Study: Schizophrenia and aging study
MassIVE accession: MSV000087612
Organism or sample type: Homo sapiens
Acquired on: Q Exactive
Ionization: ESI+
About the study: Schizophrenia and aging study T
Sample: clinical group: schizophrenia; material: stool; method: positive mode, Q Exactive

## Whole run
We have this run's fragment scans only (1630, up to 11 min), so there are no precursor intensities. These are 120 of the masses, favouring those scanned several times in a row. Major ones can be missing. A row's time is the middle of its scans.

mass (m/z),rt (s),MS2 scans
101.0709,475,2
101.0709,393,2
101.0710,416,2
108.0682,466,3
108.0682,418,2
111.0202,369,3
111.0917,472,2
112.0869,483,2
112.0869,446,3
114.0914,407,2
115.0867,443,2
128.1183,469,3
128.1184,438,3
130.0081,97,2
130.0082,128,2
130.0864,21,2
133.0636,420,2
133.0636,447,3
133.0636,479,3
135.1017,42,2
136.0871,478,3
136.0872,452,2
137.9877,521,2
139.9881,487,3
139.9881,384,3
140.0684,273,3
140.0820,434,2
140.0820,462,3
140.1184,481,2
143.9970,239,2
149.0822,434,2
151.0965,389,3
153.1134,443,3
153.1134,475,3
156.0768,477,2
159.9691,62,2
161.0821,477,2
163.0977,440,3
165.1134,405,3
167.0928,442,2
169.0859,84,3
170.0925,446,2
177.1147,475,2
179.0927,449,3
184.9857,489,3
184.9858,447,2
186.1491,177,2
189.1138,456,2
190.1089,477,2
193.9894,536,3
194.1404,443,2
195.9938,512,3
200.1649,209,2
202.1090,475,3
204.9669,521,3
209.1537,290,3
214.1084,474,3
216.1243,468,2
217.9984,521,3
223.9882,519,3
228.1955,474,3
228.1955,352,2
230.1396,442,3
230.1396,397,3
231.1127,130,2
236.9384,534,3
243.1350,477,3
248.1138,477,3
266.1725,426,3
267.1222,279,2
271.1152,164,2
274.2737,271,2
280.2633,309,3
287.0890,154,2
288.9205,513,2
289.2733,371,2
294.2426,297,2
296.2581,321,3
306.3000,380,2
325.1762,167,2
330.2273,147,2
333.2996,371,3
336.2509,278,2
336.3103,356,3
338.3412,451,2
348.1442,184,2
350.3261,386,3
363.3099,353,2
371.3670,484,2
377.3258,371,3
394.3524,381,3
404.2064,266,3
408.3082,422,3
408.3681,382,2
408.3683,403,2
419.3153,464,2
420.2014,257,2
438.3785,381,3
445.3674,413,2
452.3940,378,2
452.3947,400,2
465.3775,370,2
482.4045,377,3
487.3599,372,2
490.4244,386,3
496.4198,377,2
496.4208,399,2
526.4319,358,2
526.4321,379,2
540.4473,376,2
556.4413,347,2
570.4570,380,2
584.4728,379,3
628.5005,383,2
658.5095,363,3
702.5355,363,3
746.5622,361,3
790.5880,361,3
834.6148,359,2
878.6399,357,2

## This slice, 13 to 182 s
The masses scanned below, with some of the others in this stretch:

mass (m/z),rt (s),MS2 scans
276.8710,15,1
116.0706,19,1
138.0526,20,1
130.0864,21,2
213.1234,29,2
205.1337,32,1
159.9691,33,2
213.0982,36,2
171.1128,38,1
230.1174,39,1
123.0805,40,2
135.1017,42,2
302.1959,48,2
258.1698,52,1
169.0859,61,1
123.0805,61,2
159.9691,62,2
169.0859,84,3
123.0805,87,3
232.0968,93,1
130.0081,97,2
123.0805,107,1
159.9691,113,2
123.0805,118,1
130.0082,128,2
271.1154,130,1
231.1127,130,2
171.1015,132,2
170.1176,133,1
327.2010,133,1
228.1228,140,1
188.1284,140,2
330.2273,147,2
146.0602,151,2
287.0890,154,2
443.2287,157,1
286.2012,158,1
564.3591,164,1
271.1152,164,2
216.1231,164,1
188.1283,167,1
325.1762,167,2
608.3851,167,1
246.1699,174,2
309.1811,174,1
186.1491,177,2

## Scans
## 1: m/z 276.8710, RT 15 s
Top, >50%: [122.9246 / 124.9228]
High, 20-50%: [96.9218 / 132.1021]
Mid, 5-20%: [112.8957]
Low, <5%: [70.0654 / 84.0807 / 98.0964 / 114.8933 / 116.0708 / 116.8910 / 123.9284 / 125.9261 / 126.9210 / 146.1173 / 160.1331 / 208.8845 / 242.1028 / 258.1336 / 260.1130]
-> Reads as inorganic or metal-containing ion. Estimated probability 0.80.

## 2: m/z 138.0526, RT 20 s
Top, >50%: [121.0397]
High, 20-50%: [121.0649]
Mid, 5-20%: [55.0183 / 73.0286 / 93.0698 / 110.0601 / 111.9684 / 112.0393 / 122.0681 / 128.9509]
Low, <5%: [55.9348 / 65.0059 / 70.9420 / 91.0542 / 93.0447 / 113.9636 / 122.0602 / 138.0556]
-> Ion formula C5H9NNaO2+; adduct and structure open. This ion alone may not settle the call. Much of the strong signal is not assigned to this ion.

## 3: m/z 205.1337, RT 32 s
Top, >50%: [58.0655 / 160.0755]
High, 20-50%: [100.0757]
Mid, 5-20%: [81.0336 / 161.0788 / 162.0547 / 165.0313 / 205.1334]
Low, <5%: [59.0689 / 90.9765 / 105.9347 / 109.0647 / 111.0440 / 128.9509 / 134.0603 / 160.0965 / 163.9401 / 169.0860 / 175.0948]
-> Tentatively Bufotenine, CN(C)CCc1c[nH]c2ccc(O)cc12 or a related isomer (C12H16N2O, [M+H]+). Estimated probability 0.64. Likely class: Indoles and derivatives.
Chance of each structure for C12H16N2O [M+H]+: Bufotenine, CN(C)CCc1c[nH]c2ccc(O)cc12: 17%; 2-[2-(dimethylamino)ethyl]-1H-indol-4-ol, CN(C)CCc1cc2c(O)cccc2[nH]1: 4%; Psilocin, CN(C)CCc1c[nH]c2cccc(O)c12: 4%; other: 75%
Assigned peaks: 205.1334 C12H17N2O+ precursor; 160.0755 C10H10NO+ (loss of C2H7N); 100.0757 C5H10NO+ (loss of C7H7N); 81.0336 C5H5O+ (loss of C7H12N2); 58.0655 C3H8N+ (loss of C9H9NO)

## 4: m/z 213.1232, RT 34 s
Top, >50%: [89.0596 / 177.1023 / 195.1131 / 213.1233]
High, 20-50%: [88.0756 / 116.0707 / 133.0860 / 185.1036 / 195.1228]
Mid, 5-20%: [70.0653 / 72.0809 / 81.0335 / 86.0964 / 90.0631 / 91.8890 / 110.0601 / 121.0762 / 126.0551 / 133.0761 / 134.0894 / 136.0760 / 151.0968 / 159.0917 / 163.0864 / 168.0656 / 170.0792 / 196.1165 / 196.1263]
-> C10H17N2O3+; most likely C10H16N2O3 as [M+H]+. No structure assigned. Estimated probability 0.94.
Chance of each structure for C10H16N2O3 [M+H]+: OCCc1cnc(CCO)c(CCO)n1 (in silico): 13%; other: 87%
Assigned peaks: 213.1233 C10H17N2O3+ precursor; 195.1131 C10H15N2O2+ (loss of H2O); 177.1023 C10H13N2O+ (loss of 2 H2O); 168.0656 C8H10NO3+ (loss of C2H7N); 163.0864 C9H11N2O+; 159.0917 C10H11N2+ (loss of 3 H2O); 136.0760 C8H10NO+ (loss of C2H7NO2); 133.0860 C6H13O3+ (loss of C4H4N2); 133.0761 C8H9N2+; 126.0551 C6H8NO2+ (loss of C4H9NO); 121.0762 C7H9N2+ (loss of C3H8O3); 116.0707 C5H10NO2+ (loss of C5H7NO); 110.0601 C6H8NO+ (loss of C4H9NO2); 89.0596 C4H9O2+ (loss of C6H8N2O); 88.0756 C4H10NO+ (loss of C6H7NO2); 86.0964 C5H12N+ (loss of C5H5NO3); 81.0335 C5H5O+ (loss of C5H12N2O2); 72.0809 C4H10N+ (loss of C6H7NO3); 70.0653 C4H8N+ (loss of C6H9NO3)

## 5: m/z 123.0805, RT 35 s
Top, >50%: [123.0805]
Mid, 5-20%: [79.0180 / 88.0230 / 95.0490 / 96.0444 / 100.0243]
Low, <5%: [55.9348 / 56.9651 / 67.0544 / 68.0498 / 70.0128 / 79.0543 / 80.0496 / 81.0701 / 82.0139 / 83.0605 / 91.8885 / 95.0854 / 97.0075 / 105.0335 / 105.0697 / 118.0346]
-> C8H11O+; most likely C8H10O as [M+H]+. No structure assigned. Estimated probability 0.95.
Assigned peaks: 123.0805 C8H11O+ precursor; 105.0697 C8H9+ (loss of H2O); 95.0854 C7H11+ (loss of CO); 95.0490 C6H7O+ (loss of C2H4); 81.0701 C6H9+ (loss of C2H2O); 79.0543 C6H7+ (loss of C2H4O); 79.0180 C5H3O+ (loss of C3H8); 67.0544 C5H7+ (loss of C3H4O)

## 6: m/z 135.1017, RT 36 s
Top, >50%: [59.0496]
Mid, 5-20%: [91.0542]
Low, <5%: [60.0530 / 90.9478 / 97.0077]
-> C6H15O3+; most likely C6H14O3 as [M+H]+. No structure assigned. Estimated probability 0.99. Likely class: Organooxygen compounds.
Chance of each structure for C6H14O3 [M+H]+: Diglyme, COCCOCCOC: 44%; poly(propylene glycol) macromolecule, CC(O)COC(C)CO: 4%; other: 52%
Assigned peaks: 59.0496 C3H7O+ (loss of C3H8O2)

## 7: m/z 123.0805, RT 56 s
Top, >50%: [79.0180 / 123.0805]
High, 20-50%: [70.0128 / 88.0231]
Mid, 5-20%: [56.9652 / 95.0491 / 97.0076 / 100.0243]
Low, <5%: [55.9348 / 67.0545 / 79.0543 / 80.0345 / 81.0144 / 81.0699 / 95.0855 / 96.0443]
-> C8H11O+; most likely C8H10O as [M+H]+. No structure assigned. Estimated probability 0.98.
Assigned peaks: 123.0805 C8H11O+ precursor; 95.0491 C6H7O+ (loss of C2H4); 79.0180 C5H3O+ (loss of C3H8)

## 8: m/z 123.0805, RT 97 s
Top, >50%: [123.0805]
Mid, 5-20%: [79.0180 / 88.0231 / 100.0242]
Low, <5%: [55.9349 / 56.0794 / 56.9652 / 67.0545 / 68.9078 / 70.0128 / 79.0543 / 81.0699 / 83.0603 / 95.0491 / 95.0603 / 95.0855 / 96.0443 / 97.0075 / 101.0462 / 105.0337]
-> C8H11O+; most likely C8H10O as [M+H]+. No structure assigned. Estimated probability 0.94.
Assigned peaks: 123.0805 C8H11O+ precursor; 95.0855 C7H11+ (loss of CO); 95.0491 C6H7O+ (loss of C2H4); 81.0699 C6H9+ (loss of C2H2O); 79.0543 C6H7+ (loss of C2H4O); 79.0180 C5H3O+ (loss of C3H8); 67.0545 C5H7+ (loss of C3H4O)

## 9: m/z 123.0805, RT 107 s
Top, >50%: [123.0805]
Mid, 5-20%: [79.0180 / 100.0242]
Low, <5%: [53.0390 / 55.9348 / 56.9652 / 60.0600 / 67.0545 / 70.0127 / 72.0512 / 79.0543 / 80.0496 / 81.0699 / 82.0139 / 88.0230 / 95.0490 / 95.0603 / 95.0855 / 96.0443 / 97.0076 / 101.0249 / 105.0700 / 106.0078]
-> C8H11O+; most likely C8H10O as [M+H]+. No structure assigned. Estimated probability 0.94.
Assigned peaks: 123.0805 C8H11O+ precursor; 105.0700 C8H9+ (loss of H2O); 95.0855 C7H11+ (loss of CO); 95.0490 C6H7O+ (loss of C2H4); 81.0699 C6H9+ (loss of C2H2O); 79.0543 C6H7+ (loss of C2H4O); 79.0180 C5H3O+ (loss of C3H8); 67.0545 C5H7+ (loss of C3H4O); 53.0390 C4H5+ (loss of C4H6O)

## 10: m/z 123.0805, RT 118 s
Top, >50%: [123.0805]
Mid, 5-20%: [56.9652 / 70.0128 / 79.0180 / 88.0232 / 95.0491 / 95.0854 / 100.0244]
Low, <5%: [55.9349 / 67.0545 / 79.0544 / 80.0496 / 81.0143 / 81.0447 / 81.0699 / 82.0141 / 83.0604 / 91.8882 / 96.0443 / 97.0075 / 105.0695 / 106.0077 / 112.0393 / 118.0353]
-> C8H11O+; most likely C8H10O as [M+H]+. No structure assigned. Estimated probability 0.96.
Assigned peaks: 123.0805 C8H11O+ precursor; 105.0695 C8H9+ (loss of H2O); 95.0854 C7H11+ (loss of CO); 95.0491 C6H7O+ (loss of C2H4); 81.0699 C6H9+ (loss of C2H2O); 79.0544 C6H7+ (loss of C2H4O); 79.0180 C5H3O+ (loss of C3H8); 67.0545 C5H7+ (loss of C3H4O)

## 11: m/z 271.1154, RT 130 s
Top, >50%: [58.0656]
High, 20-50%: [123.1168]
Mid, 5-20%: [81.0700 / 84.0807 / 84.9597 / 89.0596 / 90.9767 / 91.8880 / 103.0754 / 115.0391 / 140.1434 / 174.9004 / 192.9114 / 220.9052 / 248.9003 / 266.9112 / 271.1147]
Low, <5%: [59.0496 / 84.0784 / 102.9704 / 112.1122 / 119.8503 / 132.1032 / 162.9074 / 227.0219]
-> By mass alone: 115.0391 C5H7O3+, 103.0754 C5H11O2+, 89.0596 C4H9O2+, 84.0807 C5H10N+, 81.0700 C6H9+, 58.0656 C3H8N+.

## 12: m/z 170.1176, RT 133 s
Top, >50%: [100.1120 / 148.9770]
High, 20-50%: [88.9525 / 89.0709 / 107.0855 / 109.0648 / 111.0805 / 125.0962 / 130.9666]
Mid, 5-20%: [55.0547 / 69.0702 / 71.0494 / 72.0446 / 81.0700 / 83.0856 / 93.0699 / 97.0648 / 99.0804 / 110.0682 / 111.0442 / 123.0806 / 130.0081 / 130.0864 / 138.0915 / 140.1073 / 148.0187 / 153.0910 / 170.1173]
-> Ion formula C9H16NO2+; adduct and structure open. Estimated probability 1.00.
Assigned peaks: 170.1173 C9H16NO2+ precursor; 153.0910 C9H13O2+ (loss of NH3); 140.1073 C8H14NO+ (loss of CH2O); 138.0915 C8H12NO+ (loss of CH4O); 130.0864 C6H12NO2+ (loss of C3H4); 125.0962 C8H13O+ (loss of CH3NO); 123.0806 C8H11O+ (loss of CH5NO); 111.0805 C7H11O+ (loss of C2H5NO); 111.0442 C6H7O2+ (loss of C3H9N); 109.0648 C7H9O+ (loss of C2H7NO); 107.0855 C8H11+ (loss of CH5NO2); 100.1120 C6H14N+ (loss of C3H2O2); 99.0804 C6H11O+ (loss of C3H5NO); 97.0648 C6H9O+ (loss of C3H7NO); 93.0699 C7H9+ (loss of C2H7NO2); 83.0856 C6H11+ (loss of C3H5NO2); 81.0700 C6H9+ (loss of C3H7NO2); 72.0446 C3H6NO+ (loss of C6H10O); 71.0494 C4H7O+ (loss of C5H9NO); 69.0702 C5H9+ (loss of C4H7NO2); 55.0547 C4H7+ (loss of C5H9NO2)

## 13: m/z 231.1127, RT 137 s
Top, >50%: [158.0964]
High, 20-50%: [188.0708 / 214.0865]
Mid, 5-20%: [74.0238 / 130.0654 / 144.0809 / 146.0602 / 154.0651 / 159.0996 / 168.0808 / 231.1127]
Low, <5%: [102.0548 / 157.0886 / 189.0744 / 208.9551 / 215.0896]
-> [M+H]+ of Tetrahydroharman-3-carboxylic acid (C13H14N2O2); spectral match. CC1NC(C(=O)O)Cc2c1[nH]c1ccccc21. (Alkaloids and derivatives / Harmala alkaloids).
Assigned peaks: 231.1127 C13H15N2O2+ precursor; 214.0865 C13H12NO2+ (loss of NH3); 188.0708 C11H10NO2+ (loss of C2H5N); 168.0808 C12H10N+ (loss of CH5NO2); 158.0964 C11H12N+ (loss of C2H3NO2); 154.0651 C11H8N+ (loss of C2H7NO2); 146.0602 C9H8NO+ (loss of C4H7NO); 144.0809 C10H10N+ (loss of C3H5NO2); 130.0654 C9H8N+ indolylmethyl (quinolinium); 102.0548 C4H8NO2+ (loss of C9H7N); 74.0238 C2H4NO2+ (loss of C11H11N)

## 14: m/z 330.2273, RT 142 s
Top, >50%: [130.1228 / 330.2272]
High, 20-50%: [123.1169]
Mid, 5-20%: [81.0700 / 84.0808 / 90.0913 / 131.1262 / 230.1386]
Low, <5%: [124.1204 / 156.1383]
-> C17H32NO5+; most likely C17H31NO5 as [M+H]+. No structure assigned. Estimated probability 0.98.
Assigned peaks: 330.2272 C17H32NO5+ precursor; 230.1386 C11H20NO4+ (loss of C6H12O); 130.1228 C7H16NO+; 123.1169 C9H15+; 90.0913 C4H12NO+; 84.0808 C5H10N+; 81.0700 C6H9+

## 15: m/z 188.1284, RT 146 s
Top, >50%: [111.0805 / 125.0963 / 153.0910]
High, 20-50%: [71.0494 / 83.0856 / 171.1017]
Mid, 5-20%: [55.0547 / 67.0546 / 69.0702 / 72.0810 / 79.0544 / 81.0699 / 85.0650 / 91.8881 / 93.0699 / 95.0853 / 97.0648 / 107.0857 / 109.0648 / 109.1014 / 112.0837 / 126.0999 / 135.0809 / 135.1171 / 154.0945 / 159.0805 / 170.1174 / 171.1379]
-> C9H18NO3+; most likely C9H14O3 as [M+NH4]+. No structure assigned. Estimated probability 0.90.
Assigned peaks: 171.1017 C9H15O3+ (loss of NH3); 170.1174 C9H16NO2+ (loss of H2O); 153.0910 C9H13O2+ (loss of H2O + NH3); 135.0809 C9H11O+ (loss of 2 H2O + NH3); 125.0963 C8H13O+ (loss of CH5NO2); 111.0805 C7H11O+ (loss of C2H7NO2); 109.1014 C8H13+ (loss of CH5NO3); 109.0648 C7H9O+; 107.0857 C8H11+; 97.0648 C6H9O+ (loss of C3H9NO2); 95.0853 C7H11+ (loss of C2H7NO3); 93.0699 C7H9+; 85.0650 C5H9O+ (loss of C4H9NO2); 83.0856 C6H11+ (loss of C3H7NO3); 81.0699 C6H9+ (loss of C3H9NO3); 79.0544 C6H7+; 71.0494 C4H7O+ (loss of C5H11NO2); 69.0702 C5H9+ (loss of C4H9NO3); 67.0546 C5H7+ (loss of C4H11NO3); 55.0547 C4H7+ (loss of C5H11NO3)

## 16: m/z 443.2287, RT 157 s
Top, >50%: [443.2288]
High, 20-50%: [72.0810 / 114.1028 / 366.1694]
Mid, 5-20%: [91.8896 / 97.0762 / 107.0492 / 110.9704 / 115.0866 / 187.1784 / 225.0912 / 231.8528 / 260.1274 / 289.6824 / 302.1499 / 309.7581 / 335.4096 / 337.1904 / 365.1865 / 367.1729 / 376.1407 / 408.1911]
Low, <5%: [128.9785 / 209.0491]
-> Ion formula probably C23H31N4O5+. Estimated probability 0.61.
Assigned peaks: 443.2288 C23H31N4O5+ precursor; 408.1911 C23H26N3O4+ (loss of H2O + NH3); 366.1694 C22H24NO4+ (loss of CH7N3O); 365.1865 C22H25N2O3+ (loss of CH6N2O2); 337.1904 C21H25N2O2+ (loss of C2H6N2O3); 302.1499 C16H20N3O3+ (loss of C7H11NO2); 260.1274 C15H18NO3+ (loss of C8H13N3O2); 225.0912 C15H13O2+; 115.0866 C5H11N2O+; 114.1028 C5H12N3+; 107.0492 C7H7O+; 97.0762 C5H9N2+; 72.0810 C4H10N+

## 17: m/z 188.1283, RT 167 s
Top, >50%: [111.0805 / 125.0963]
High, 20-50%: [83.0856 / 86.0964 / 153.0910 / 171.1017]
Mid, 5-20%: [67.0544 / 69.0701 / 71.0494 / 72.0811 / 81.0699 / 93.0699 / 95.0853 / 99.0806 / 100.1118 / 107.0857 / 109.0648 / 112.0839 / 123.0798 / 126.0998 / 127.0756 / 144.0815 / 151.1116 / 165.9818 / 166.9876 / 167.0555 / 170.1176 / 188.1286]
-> Ion formula C9H18NO3+; adduct and structure open. Estimated probability 1.00. Likely class: Lactones.
Assigned peaks: 188.1286 C9H18NO3+ precursor; 171.1017 C9H15O3+ (loss of NH3); 170.1176 C9H16NO2+ (loss of H2O); 153.0910 C9H13O2+ (loss of H2O + NH3); 127.0756 C7H11O2+ (loss of C2H7NO); 125.0963 C8H13O+ (loss of CH5NO2); 123.0798 C8H11O+; 111.0805 C7H11O+ (loss of C2H7NO2); 109.0648 C7H9O+; 107.0857 C8H11+; 99.0806 C6H11O+ (loss of C3H7NO2); 95.0853 C7H11+ (loss of C2H7NO3); 93.0699 C7H9+; 83.0856 C6H11+ (loss of C3H7NO3); 81.0699 C6H9+ (loss of C3H9NO3); 71.0494 C4H7O+ (loss of C5H11NO2); 69.0701 C5H9+ (loss of C4H9NO3); 67.0544 C5H7+ (loss of C4H11NO3)

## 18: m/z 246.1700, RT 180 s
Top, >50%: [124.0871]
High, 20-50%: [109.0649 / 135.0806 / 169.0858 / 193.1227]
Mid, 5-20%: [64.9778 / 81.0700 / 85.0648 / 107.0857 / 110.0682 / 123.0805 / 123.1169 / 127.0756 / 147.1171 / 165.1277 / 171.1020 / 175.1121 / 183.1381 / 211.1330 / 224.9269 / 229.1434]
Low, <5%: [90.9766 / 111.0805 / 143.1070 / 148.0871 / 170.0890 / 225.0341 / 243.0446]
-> C12H24NO4+; most likely C12H20O4 as [M+NH4]+. No structure assigned. Estimated probability 0.94.
Assigned peaks: 229.1434 C12H21O4+ (loss of NH3); 211.1330 C12H19O3+ (loss of H2O + NH3); 193.1227 C12H17O2+ (loss of 2 H2O + NH3); 183.1381 C11H19O2+ (loss of CH5NO2); 175.1121 C12H15O+; 171.1020 C9H15O3+ (loss of C3H9NO); 169.0858 C9H13O3+; 165.1277 C11H17O+; 147.1171 C11H15+; 135.0806 C9H11O+; 127.0756 C7H11O2+ (loss of C5H13NO2); 123.1169 C9H15+ (loss of C3H9NO4); 123.0805 C8H11O+; 111.0805 C7H11O+ (loss of C5H13NO3); 109.0649 C7H9O+; 107.0857 C8H11+; 85.0648 C5H9O+ (loss of C7H15NO3); 81.0700 C6H9+ (loss of C6H15NO4)

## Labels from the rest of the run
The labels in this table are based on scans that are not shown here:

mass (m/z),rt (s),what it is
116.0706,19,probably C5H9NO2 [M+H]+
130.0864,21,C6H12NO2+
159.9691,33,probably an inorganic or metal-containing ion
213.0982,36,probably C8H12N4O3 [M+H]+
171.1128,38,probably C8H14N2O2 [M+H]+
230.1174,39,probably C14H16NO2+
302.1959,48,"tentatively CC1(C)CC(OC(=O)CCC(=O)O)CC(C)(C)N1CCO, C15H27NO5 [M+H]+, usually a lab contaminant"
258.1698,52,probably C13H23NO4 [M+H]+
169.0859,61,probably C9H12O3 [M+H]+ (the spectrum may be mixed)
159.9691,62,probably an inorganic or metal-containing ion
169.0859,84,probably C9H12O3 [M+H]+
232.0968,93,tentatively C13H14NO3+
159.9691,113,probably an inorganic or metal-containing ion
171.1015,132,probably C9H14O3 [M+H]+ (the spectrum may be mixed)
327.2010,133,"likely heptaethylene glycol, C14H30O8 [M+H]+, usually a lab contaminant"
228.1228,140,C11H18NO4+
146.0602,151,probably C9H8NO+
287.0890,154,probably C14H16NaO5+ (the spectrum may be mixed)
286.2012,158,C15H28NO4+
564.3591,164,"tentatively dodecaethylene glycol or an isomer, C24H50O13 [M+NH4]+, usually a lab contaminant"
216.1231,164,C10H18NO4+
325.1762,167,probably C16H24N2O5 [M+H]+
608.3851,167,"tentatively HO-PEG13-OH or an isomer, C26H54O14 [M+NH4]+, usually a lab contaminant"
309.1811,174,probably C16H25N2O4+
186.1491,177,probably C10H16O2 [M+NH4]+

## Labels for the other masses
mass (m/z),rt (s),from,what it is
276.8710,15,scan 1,probably an inorganic or metal-containing ion
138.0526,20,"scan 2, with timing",probably [M+Na]+ of the molecule that gives 116.0706 (C5H9NO2)
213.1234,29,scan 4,probably C10H16N2O3 [M+H]+
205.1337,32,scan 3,"tentatively Bufotenine or an isomer, C12H16N2O [M+H]+"
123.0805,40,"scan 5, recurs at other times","probably C8H10O [M+H]+ (perhaps background, or a peak's tail)"
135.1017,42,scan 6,probably C6H14O3 [M+H]+
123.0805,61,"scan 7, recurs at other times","probably C8H10O [M+H]+ (perhaps background, or a peak's tail)"
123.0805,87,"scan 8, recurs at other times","probably C8H10O [M+H]+ (perhaps background, or a peak's tail)"
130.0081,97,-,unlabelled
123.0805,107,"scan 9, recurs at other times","probably C8H10O [M+H]+ (perhaps background, or a peak's tail)"
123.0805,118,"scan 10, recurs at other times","probably C8H10O [M+H]+ (perhaps background, or a peak's tail)"
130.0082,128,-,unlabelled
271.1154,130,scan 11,unlabelled
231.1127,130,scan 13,"putatively Tetrahydroharman-3-carboxylic acid, C13H14N2O2 [M+H]+"
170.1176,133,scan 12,C9H16NO2+
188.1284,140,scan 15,probably C9H14O3 [M+NH4]+
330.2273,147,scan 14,probably C17H31NO5 [M+H]+
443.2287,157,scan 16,tentatively C23H31N4O5+
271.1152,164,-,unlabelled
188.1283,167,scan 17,C9H18NO3+
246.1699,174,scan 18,probably C12H20O4 [M+NH4]+

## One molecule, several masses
- At 19 s, 2 masses probably come from one molecule, C5H9NO2: 116.0706 [M+H]+ and 138.0526 [M+Na]+.